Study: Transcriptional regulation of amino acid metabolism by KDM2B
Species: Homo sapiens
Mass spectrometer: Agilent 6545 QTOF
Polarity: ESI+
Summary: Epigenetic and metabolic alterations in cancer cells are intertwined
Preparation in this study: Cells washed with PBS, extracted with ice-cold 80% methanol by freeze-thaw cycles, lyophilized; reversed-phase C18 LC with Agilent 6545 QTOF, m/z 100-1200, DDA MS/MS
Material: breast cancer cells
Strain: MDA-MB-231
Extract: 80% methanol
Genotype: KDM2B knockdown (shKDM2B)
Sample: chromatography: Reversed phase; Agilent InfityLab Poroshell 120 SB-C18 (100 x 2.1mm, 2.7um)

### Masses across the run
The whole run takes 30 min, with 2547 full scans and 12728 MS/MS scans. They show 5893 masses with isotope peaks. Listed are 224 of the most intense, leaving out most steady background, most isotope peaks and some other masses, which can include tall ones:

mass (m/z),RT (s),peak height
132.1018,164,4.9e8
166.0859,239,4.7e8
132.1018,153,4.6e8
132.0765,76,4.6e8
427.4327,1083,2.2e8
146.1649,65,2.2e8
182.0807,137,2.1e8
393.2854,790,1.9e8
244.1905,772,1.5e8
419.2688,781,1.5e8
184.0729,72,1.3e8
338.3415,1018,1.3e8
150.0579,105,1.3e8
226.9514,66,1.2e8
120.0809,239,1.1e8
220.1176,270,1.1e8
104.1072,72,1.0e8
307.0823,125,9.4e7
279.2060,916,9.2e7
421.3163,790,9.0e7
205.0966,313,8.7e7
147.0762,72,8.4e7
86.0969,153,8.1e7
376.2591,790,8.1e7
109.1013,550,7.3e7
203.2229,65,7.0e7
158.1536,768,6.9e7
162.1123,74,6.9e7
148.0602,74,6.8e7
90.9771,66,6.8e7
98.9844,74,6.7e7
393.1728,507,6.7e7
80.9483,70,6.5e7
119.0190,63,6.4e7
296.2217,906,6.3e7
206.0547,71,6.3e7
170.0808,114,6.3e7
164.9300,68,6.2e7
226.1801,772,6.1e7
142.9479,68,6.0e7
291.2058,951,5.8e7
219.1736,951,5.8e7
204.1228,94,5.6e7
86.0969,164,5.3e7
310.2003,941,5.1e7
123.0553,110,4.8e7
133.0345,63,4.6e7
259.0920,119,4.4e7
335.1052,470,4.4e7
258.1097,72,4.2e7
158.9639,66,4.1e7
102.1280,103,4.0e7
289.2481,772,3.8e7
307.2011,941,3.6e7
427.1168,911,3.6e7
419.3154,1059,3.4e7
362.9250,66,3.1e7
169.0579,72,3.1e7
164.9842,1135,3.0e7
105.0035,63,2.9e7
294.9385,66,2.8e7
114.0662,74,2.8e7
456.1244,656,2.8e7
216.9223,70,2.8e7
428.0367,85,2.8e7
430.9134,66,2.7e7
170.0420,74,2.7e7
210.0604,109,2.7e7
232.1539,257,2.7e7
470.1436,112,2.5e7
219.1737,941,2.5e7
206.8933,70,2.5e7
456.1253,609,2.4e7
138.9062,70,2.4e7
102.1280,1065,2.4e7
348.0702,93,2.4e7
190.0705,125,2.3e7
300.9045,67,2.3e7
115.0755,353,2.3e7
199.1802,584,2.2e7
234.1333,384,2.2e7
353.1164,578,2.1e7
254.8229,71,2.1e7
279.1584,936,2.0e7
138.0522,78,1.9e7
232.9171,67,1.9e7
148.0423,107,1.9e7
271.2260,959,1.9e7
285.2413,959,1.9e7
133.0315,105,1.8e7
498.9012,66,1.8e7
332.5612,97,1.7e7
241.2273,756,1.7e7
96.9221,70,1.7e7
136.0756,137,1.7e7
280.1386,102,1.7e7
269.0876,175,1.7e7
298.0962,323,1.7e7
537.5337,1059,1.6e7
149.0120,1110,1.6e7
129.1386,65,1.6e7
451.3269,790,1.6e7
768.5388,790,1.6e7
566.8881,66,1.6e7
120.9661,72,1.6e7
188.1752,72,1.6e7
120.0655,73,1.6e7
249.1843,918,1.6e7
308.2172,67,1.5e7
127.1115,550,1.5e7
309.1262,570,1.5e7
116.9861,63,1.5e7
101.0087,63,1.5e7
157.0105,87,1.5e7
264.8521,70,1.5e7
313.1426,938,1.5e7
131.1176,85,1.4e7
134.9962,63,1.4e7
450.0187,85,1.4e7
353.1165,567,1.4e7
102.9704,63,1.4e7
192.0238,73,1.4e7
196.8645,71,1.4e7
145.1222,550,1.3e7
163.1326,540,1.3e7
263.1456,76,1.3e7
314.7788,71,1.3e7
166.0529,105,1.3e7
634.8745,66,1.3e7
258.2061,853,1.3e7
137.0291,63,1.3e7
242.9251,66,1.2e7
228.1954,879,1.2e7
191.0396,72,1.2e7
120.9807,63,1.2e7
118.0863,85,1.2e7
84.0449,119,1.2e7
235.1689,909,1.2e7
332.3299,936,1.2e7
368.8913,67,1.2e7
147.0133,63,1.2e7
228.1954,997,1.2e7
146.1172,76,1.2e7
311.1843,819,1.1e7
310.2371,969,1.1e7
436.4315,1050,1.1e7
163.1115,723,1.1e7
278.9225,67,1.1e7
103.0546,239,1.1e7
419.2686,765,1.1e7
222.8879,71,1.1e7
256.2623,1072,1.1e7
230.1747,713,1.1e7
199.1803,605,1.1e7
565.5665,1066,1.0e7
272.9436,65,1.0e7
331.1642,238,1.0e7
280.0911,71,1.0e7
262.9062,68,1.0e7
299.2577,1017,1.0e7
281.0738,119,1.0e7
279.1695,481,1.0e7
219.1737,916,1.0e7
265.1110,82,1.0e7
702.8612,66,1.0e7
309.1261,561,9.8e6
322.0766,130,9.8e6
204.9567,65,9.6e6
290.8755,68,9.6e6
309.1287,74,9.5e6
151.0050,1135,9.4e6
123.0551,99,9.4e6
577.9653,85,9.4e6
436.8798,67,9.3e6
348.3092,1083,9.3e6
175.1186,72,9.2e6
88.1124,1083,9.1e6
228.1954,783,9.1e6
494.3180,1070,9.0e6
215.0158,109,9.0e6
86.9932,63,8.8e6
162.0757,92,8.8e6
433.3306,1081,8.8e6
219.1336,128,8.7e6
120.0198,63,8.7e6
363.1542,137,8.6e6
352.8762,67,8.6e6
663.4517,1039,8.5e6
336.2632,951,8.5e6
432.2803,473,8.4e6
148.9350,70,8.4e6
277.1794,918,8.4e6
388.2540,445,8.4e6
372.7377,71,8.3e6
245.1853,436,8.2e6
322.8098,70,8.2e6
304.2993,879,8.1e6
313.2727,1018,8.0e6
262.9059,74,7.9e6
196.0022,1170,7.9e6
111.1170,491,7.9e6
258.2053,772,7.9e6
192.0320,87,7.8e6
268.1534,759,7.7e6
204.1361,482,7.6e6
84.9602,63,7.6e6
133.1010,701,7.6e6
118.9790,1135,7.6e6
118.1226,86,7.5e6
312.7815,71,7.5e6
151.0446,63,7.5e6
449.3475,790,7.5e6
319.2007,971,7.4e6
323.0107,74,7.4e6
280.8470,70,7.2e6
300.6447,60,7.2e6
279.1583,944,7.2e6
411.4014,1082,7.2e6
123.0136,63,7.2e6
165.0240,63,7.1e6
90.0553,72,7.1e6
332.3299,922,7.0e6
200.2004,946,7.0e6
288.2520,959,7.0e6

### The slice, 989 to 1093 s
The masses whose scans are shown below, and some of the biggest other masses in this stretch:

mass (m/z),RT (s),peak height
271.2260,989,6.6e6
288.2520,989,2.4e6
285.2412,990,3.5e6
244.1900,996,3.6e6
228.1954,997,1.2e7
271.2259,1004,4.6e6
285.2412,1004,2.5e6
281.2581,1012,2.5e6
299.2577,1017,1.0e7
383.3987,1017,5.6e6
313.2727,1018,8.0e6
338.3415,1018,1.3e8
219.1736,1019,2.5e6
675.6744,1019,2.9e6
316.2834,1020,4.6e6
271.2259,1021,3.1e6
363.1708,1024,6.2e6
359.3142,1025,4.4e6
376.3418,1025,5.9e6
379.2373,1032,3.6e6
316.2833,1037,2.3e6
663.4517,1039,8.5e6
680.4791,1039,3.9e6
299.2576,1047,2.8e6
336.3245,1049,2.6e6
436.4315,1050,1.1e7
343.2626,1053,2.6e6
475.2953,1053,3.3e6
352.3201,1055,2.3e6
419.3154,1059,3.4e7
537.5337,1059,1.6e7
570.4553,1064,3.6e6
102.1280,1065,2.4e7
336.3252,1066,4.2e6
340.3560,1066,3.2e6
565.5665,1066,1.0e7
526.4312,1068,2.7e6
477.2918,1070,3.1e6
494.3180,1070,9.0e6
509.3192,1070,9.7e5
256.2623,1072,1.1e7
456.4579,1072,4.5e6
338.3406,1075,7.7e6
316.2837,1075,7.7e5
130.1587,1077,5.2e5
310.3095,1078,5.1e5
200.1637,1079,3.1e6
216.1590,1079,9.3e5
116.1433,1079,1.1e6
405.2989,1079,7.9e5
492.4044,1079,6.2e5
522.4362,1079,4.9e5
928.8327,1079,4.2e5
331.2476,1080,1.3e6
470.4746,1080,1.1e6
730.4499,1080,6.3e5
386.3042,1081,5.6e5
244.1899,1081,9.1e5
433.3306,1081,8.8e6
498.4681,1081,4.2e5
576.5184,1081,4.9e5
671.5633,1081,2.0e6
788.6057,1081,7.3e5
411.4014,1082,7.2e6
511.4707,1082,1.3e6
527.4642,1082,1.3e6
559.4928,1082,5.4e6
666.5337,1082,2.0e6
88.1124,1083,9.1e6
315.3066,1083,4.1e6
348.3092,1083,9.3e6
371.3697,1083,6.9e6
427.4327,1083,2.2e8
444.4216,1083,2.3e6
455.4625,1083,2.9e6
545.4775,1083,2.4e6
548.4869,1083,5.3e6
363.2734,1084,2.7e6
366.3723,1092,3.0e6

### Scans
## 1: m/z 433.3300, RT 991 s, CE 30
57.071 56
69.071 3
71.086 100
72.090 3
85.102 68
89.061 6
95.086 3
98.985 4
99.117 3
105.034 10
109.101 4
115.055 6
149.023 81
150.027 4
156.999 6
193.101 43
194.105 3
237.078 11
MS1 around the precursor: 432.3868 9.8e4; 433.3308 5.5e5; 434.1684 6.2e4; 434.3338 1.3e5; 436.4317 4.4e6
Ion C27H45O4+, likely [M+H]+ of C27H44O4; structure open. Class: Benzene and substituted derivatives.
Assigned peaks: 149.023: C8H5O3+; 115.055: C9H7+; 105.034: C7H5O+; 85.102: C6H13+; 71.086: C5H11+; 57.071: C4H9+
Ranked candidates for C27H44O4 [M+H]+: CC(C)CCCCCCCOC(=O)c1ccccc1C(=O)OCCCCCCC(C)C: 0.14; 2-O-decyl 1-O-nonyl benzene-1,2-dicarboxylate, CCCCCCCCCCOC(=O)c1ccccc1C(=O)OCCCCCCCCC: 0.09; something else: 0.77

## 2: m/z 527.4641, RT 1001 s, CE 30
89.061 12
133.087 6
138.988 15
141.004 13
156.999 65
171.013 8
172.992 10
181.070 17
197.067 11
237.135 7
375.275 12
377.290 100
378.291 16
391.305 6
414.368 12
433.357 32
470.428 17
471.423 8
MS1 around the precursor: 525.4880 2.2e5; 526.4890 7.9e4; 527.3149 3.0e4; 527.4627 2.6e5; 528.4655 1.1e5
Fragments with one fitting formula: 133.087 C6H13O3+, 89.061 C4H9O2+.

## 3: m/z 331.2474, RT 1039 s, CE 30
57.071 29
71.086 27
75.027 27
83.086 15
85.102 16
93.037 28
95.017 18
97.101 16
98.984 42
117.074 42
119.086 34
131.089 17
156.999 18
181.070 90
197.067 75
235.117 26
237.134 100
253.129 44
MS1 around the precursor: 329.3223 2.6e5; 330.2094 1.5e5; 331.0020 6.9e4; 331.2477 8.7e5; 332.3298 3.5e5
Fragments with one fitting formula: 119.086 C9H11+, 97.101 C7H13+, 85.102 C6H13+, 83.086 C6H11+, 71.086 C5H11+.

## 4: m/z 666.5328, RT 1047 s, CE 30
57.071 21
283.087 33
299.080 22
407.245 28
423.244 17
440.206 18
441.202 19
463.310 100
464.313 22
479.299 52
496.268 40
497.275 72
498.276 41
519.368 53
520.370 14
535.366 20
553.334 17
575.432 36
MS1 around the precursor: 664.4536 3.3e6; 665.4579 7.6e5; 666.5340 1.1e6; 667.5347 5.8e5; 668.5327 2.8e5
Unknown.

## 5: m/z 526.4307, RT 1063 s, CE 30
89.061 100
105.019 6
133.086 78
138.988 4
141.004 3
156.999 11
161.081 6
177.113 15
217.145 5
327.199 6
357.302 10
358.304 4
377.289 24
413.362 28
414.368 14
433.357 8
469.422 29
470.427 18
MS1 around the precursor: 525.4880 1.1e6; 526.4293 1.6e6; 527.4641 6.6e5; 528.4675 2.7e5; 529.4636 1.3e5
Ion C27H60NO8+, likely [M+NH4]+ of C27H56O8; structure open. Class: Organooxygen compounds. This scan alone may not settle the call.
Assigned peaks: 161.081: C7H13O4+; 105.019: C3H5O4+
Ranked candidates for C27H56O8 [M+NH4]+: CCCCCCCCCCCCCOCCOCCOCCOCCOCCOCCOCCO: 0.17; CCCCCCCCCCCC(C)OCCOCCOCCOCCOCCOCCOCCO (in silico): 0.09; something else: 0.74

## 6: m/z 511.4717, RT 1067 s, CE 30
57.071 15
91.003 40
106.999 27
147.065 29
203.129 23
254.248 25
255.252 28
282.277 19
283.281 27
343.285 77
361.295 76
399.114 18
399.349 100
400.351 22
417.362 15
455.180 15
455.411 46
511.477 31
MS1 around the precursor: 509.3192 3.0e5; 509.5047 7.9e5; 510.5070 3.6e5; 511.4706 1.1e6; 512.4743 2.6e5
No confident match or formula.

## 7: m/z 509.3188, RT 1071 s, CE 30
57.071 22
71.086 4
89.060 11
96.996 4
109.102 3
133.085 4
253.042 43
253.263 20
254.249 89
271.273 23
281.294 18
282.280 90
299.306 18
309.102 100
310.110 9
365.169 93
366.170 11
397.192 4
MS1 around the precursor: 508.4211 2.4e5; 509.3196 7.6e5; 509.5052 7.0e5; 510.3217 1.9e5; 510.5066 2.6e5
Ion formula probably C25H46N2NaO7+. This spectrum alone may not be enough to confirm it.
Assigned peaks: 365.169: C16H26N2NaO6+; 299.306: C18H39N2O+; 282.280: C18H36NO+; 254.249: C16H32NO+; 57.071: C4H9+
Ranked candidates for C25H46N2O7 [M+Na]+: Gageotetrin A, CCC(C)CCCCCCCC(O)CC(=O)NC(CCC(=O)O)C(=O)NC(CC(C)C)C(=O)O: 0.06; CCCCCCCCCCCC(O)CC(=O)NC(CCC(=O)O)C(=O)NC(C(=O)O)C(C)CC (in silico): 0.04; something else: 0.90

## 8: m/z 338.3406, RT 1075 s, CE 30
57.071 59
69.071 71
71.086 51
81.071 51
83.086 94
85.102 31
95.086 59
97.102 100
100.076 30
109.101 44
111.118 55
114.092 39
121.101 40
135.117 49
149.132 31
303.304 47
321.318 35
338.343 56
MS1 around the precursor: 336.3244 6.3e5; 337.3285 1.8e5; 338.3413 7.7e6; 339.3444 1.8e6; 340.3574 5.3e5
Ion C22H44NO+, likely [M+H]+ of C22H43NO; structure open. Class: Fatty Acyls.
Assigned peaks: 338.343: C22H44NO+ (precursor); 135.117: C10H15+; 121.101: C9H13+; 114.092: C6H12NO+; 111.118: C8H15+; 109.101: C8H13+; 100.076: C5H10NO+; 97.102: C7H13+; 95.086: C7H11+; 85.102: C6H13+; 83.086: C6H11+; 81.071: C6H9+; 71.086: C5H11+; 69.071: C5H9+; 57.071: C4H9+

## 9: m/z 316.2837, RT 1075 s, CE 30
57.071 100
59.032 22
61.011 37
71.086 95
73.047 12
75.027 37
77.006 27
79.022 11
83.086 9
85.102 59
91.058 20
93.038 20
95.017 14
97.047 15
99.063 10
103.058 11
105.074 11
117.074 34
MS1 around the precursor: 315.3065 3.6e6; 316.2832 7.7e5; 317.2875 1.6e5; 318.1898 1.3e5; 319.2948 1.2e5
The ion is C18H38NO3+. This scan alone may not settle the call. Some main peaks are unassigned, so the spectrum may be mixed.

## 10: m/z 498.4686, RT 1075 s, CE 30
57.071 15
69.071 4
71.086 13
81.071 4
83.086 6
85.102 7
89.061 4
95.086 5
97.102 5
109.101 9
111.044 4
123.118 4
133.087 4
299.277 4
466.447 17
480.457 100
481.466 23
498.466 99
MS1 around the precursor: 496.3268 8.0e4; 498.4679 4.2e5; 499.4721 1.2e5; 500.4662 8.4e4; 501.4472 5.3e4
Fragments with one fitting formula: 109.101 C8H13+, 95.086 C7H11+, 85.102 C6H13+, 83.086 C6H11+, 57.071 C4H9+.

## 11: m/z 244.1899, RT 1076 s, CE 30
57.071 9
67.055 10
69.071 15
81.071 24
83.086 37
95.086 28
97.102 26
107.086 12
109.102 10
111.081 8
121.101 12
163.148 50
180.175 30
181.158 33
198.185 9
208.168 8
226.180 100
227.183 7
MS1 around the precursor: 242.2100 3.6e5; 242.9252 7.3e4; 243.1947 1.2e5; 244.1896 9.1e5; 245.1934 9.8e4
Ion C13H26NO3+, likely [M+H]+ of C13H25NO3; structure open. Class: Fatty Acyls.
Assigned peaks: 198.185: C12H24NO+; 181.158: C12H21O+; 180.175: C12H22N+; 163.148: C12H19+; 121.101: C9H13+; 111.081: C7H11O+; 109.102: C8H13+; 107.086: C8H11+; 97.102: C7H13+; 95.086: C7H11+; 83.086: C6H11+; 81.071: C6H9+; 69.071: C5H9+; 67.055: C5H7+; 57.071: C4H9+
Ranked candidates for C13H25NO3 [M+H]+: 13-amino-13-oxotridecanoic acid, NC(=O)CCCCCCCCCCCC(=O)O (in silico): 0.21; something else: 0.79

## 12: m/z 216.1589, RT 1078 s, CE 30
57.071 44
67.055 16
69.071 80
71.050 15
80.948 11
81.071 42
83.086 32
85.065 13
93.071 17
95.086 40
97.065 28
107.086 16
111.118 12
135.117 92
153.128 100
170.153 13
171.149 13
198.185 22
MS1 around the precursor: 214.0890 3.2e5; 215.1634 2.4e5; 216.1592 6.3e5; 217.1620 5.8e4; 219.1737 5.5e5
Ion C11H22NO3+, likely [M+NH4]+ of C11H18O3; structure open.
Assigned peaks: 153.128: C10H17O+; 135.117: C10H15+; 111.118: C8H15+; 107.086: C8H11+; 97.065: C6H9O+; 95.086: C7H11+; 93.071: C7H9+; 85.065: C5H9O+; 83.086: C6H11+; 81.071: C6H9+; 71.050: C4H7O+; 69.071: C5H9+; 67.055: C5H7+; 57.071: C4H9+

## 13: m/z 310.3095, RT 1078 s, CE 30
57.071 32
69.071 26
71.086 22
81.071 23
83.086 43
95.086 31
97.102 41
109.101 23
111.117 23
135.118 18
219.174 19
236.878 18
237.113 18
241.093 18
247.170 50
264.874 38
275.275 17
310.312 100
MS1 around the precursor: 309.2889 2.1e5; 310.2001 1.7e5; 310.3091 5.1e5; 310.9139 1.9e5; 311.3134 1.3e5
The ion is C20H40NO+. Possibly formed in the source.
Assigned peaks: 310.312: C20H40NO+ (precursor); 275.275: C20H35+; 135.118: C10H15+; 111.117: C8H15+; 109.101: C8H13+; 97.102: C7H13+; 95.086: C7H11+; 83.086: C6H11+; 81.071: C6H9+; 71.086: C5H11+; 69.071: C5H9+; 57.071: C4H9+

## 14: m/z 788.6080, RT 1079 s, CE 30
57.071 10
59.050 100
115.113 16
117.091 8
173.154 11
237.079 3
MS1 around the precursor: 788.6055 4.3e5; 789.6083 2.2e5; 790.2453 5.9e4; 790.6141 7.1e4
Ion C40H86NO13+, likely [M+NH4]+ of C40H82O13; structure open. Class: Organooxygen compounds.
Assigned peaks: 173.154: C10H21O2+; 117.091: C6H13O2+; 115.113: C7H15O+; 59.050: C3H7O+; 57.071: C4H9+
Ranked candidates for C40H82O13 [M+NH4]+: CCCCOCC(C)OCC(C)OCC(C)OCC(C)OCC(C)OCC(C)OCC(C)OCC(C)OCC(C)OCC(C)OCC(C)OCC(C)O: 0.40; CCCCOC(C)COC(C)COC(C)COC(C)COC(C)COC(C)COC(C)COC(C)COC(C)COC(C)COC(C)COC(C)CO: 0.26; something else: 0.34

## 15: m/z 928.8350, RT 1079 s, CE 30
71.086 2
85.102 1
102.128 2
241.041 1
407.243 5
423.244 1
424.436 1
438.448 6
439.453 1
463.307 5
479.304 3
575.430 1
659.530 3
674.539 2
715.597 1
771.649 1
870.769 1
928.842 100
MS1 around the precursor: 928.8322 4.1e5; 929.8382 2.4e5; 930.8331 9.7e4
Fragments with one fitting formula: 102.128 C6H16N+, 85.102 C6H13+, 71.086 C5H11+.

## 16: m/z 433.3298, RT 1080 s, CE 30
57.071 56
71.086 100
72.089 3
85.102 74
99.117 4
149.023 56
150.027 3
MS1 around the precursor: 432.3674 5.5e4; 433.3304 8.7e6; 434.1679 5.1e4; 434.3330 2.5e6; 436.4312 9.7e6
Ion C27H45O4+, likely [M+H]+ of C27H44O4; structure open. Class: Benzene and substituted derivatives.
Assigned peaks: 149.023: C8H5O3+; 99.117: C7H15+; 85.102: C6H13+; 71.086: C5H11+; 57.071: C4H9+
Ranked candidates for C27H44O4 [M+H]+: CC(C)CCCCCCCOC(=O)c1ccccc1C(=O)OCCCCCCC(C)C: 0.14; 2-O-decyl 1-O-nonyl benzene-1,2-dicarboxylate, CCCCCCCCCCOC(=O)c1ccccc1C(=O)OCCCCCCCCC: 0.09; something else: 0.77

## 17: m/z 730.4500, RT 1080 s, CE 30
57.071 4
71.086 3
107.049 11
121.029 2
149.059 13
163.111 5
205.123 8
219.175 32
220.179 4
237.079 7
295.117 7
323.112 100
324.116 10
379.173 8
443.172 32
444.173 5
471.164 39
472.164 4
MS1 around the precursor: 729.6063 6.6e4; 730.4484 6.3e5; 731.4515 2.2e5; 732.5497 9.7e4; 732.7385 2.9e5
Fragments with one fitting formula: 107.049 C7H7O+.

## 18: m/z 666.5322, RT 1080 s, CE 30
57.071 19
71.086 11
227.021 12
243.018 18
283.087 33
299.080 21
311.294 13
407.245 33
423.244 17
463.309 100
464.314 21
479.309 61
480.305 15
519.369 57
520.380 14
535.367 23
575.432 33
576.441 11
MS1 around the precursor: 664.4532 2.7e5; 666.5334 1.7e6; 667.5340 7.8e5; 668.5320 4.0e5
Fragments with one fitting formula: 71.086 C5H11+.

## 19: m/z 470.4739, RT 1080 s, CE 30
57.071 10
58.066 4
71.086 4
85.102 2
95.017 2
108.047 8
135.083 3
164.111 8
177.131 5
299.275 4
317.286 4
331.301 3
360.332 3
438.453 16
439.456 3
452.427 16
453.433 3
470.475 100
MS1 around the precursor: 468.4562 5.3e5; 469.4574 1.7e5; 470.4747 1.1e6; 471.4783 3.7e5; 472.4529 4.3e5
Fragments with one fitting formula: 85.102 C6H13+, 71.086 C5H11+.

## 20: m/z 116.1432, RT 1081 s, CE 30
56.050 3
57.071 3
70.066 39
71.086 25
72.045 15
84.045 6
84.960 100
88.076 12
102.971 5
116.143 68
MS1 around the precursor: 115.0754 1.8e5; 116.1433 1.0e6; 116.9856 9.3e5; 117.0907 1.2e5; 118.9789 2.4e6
Neutral losses: C2H7N to 71.086. Fragments with one fitting formula: 71.086 C5H11+.

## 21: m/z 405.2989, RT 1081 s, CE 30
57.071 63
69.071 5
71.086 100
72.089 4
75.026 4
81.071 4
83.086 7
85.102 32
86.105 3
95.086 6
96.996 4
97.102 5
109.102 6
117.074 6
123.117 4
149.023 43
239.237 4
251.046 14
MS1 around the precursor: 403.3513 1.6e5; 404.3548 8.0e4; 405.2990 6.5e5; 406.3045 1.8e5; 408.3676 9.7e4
Tentatively 2-O-(6-methylheptyl) 1-O-nonyl benzene-1,2-dicarboxylate, CCCCCCCCCOC(=O)c1ccccc1C(=O)OCCCCCC(C)C or a related isomer (C25H40O4, [M+H]+). Class: Benzene and substituted derivatives.
Assigned peaks: 239.237: C16H31O+; 149.023: C8H5O3+; 109.102: C8H13+; 97.102: C7H13+; 95.086: C7H11+; 85.102: C6H13+; 83.086: C6H11+; 71.086: C5H11+; 69.071: C5H9+; 57.071: C4H9+

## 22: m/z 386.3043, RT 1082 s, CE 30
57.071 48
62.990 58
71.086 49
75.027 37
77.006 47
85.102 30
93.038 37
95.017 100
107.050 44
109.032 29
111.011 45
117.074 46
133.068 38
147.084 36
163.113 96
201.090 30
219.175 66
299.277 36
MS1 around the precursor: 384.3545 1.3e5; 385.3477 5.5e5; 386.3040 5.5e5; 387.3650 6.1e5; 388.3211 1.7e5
Ion C25H40NO2+, likely [M+NH4]+ of C25H36O2; structure open. Some main peaks are unassigned, so the spectrum may be mixed.

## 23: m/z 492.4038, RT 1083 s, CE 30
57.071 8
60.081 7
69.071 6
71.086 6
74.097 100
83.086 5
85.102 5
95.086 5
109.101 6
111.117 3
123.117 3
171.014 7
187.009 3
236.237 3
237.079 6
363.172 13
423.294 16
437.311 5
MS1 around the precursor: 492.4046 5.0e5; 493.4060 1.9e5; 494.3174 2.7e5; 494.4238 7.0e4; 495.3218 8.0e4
Ion formula probably C30H54NO4+.
Assigned peaks: 109.101: C8H13+; 95.086: C7H11+; 85.102: C6H13+; 83.086: C6H11+; 71.086: C5H11+; 69.071: C5H9+; 57.071: C4H9+

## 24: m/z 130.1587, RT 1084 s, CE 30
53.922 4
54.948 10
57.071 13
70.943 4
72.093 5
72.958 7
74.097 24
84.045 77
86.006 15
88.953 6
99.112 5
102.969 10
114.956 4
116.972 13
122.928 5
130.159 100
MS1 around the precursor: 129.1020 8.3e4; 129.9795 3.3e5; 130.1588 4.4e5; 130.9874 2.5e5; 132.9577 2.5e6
Ion formula probably C8H20N+.

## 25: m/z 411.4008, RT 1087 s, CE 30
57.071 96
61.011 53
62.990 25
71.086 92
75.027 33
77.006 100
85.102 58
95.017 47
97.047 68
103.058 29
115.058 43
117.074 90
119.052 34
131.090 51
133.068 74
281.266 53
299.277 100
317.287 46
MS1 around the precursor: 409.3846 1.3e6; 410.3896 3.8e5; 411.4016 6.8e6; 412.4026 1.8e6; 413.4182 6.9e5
Fragments with one fitting formula: 85.102 C6H13+, 71.086 C5H11+.

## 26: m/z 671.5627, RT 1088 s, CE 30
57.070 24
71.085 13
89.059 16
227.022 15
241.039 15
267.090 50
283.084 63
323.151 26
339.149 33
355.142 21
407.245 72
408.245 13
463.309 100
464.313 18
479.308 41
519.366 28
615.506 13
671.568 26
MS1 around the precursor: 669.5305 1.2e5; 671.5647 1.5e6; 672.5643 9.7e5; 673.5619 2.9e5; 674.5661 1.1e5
Ion formula probably C40H79O5S+. This spectrum alone may not be enough to confirm it. Some main peaks are unassigned, so the spectrum may be mixed.

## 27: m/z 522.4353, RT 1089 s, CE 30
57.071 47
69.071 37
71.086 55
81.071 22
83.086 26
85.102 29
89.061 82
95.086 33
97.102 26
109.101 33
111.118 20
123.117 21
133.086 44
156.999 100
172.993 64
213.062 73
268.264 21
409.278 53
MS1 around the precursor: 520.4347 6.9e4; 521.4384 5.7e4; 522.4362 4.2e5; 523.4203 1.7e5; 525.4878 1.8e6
Ion formula probably C28H60NO7+. This ion alone may not settle the call.
Assigned peaks: 268.264: C17H34NO+; 123.117: C9H15+; 111.118: C8H15+; 109.101: C8H13+; 97.102: C7H13+; 95.086: C7H11+; 85.102: C6H13+; 83.086: C6H11+; 81.071: C6H9+; 71.086: C5H11+; 69.071: C5H9+; 57.071: C4H9+

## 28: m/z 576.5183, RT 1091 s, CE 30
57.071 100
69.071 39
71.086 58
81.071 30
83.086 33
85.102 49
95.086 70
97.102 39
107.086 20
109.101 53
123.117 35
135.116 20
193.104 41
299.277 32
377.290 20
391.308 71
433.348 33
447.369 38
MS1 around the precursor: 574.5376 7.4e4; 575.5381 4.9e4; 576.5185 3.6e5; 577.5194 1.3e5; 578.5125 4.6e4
Ranked ion formulas (unconfirmed): C33H70NO6+, score 0.76. Top candidate: [M+NH4]+ of C33H66O6. If C33H70NO6+: assigned ions: 447.369 C25H51O6+, 391.308 C21H43O6+, 123.117 C9H15+, 109.101 C8H13+, 107.086 C8H11+, 97.102 C7H13+, 95.086 C7H11+, 85.102 C6H13+, 83.086 C6H11+, 81.071 C6H9+, 71.086 C5H11+, 69.071 C5H9+, 57.071 C4H9+.

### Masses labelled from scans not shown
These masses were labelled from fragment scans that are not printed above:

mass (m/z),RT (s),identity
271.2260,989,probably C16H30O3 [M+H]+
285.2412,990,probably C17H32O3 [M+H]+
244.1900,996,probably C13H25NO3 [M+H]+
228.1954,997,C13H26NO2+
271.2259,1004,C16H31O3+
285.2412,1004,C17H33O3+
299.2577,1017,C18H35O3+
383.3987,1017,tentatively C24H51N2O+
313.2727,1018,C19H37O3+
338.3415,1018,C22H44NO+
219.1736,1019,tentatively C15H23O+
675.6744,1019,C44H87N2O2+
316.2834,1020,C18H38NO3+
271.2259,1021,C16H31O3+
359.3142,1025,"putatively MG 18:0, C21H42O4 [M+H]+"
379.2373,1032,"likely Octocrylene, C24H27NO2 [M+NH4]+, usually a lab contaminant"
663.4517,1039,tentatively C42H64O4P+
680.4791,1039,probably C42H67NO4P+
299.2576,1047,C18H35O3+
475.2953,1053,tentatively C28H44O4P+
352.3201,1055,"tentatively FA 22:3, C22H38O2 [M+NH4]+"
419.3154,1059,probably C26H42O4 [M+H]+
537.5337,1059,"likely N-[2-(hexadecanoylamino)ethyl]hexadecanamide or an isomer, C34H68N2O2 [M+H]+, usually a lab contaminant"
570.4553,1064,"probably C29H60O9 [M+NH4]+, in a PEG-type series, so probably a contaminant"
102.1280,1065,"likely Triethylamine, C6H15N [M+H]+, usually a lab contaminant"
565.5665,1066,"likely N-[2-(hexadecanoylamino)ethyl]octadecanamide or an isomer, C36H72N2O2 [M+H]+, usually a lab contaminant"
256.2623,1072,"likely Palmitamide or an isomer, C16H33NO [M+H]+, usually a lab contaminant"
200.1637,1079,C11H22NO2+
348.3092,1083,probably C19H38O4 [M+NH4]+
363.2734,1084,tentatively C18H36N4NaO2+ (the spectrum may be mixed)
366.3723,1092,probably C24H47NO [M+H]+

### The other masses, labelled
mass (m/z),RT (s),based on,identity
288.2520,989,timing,probably [M+NH4]+ of the molecule that gives 271.2260 (C16H30O3)
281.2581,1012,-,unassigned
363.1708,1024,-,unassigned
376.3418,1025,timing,probably [M+NH4]+ of the molecule that gives 359.3142 (putatively MG 18:0)
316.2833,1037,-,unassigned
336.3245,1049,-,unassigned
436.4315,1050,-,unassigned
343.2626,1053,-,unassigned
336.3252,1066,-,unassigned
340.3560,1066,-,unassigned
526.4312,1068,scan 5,"probably C27H56O8 [M+NH4]+, in a PEG-type series, so probably a contaminant"
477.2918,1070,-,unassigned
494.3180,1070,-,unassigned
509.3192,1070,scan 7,tentatively C25H46N2NaO7+
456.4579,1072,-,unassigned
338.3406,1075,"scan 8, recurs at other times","probably C22H43NO [M+H]+ (perhaps background, or a peak's tail)"
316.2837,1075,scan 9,probably C18H38NO3+ (the spectrum may be mixed)
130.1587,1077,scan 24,tentatively C8H20N+
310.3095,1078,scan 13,C20H40NO+
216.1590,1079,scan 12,probably C11H18O3 [M+NH4]+
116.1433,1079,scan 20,unassigned
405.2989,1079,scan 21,"tentatively 2-O-(6-methylheptyl) 1-O-nonyl benzene-1,2-dicarboxylate or an isomer, C25H40O4 [M+H]+, usually a lab contaminant"
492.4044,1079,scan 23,tentatively C30H54NO4+
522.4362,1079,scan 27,tentatively C28H60NO7+
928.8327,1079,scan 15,unassigned
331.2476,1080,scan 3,unassigned
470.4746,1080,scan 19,unassigned
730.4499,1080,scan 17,unassigned
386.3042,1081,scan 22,probably C25H36O2 [M+NH4]+ (the spectrum may be mixed)
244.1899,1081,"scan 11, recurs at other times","probably C13H25NO3 [M+H]+ (perhaps background, or a peak's tail)"
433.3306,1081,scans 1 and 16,probably C27H44O4 [M+H]+
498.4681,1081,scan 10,unassigned
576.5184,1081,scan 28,unassigned
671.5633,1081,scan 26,tentatively C40H79O5S+ (the spectrum may be mixed)
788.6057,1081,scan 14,probably C40H82O13 [M+NH4]+
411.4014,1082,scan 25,unassigned
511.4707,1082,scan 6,unassigned
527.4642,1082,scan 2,unassigned
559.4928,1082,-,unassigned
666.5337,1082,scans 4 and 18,unassigned
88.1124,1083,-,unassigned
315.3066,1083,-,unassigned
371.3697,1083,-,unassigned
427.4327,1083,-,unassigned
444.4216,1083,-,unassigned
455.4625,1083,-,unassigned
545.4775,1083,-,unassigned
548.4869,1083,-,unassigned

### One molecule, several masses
- At 989 s, 2 masses probably come from one molecule, C16H30O3: 271.2260 [M+H]+ and 288.2520 [M+NH4]+.
- At 1025 s, 2 masses probably come from one molecule, putatively MG 18:0 (C21H42O4): 359.3142 [M+H]+ and 376.3418 [M+NH4]+.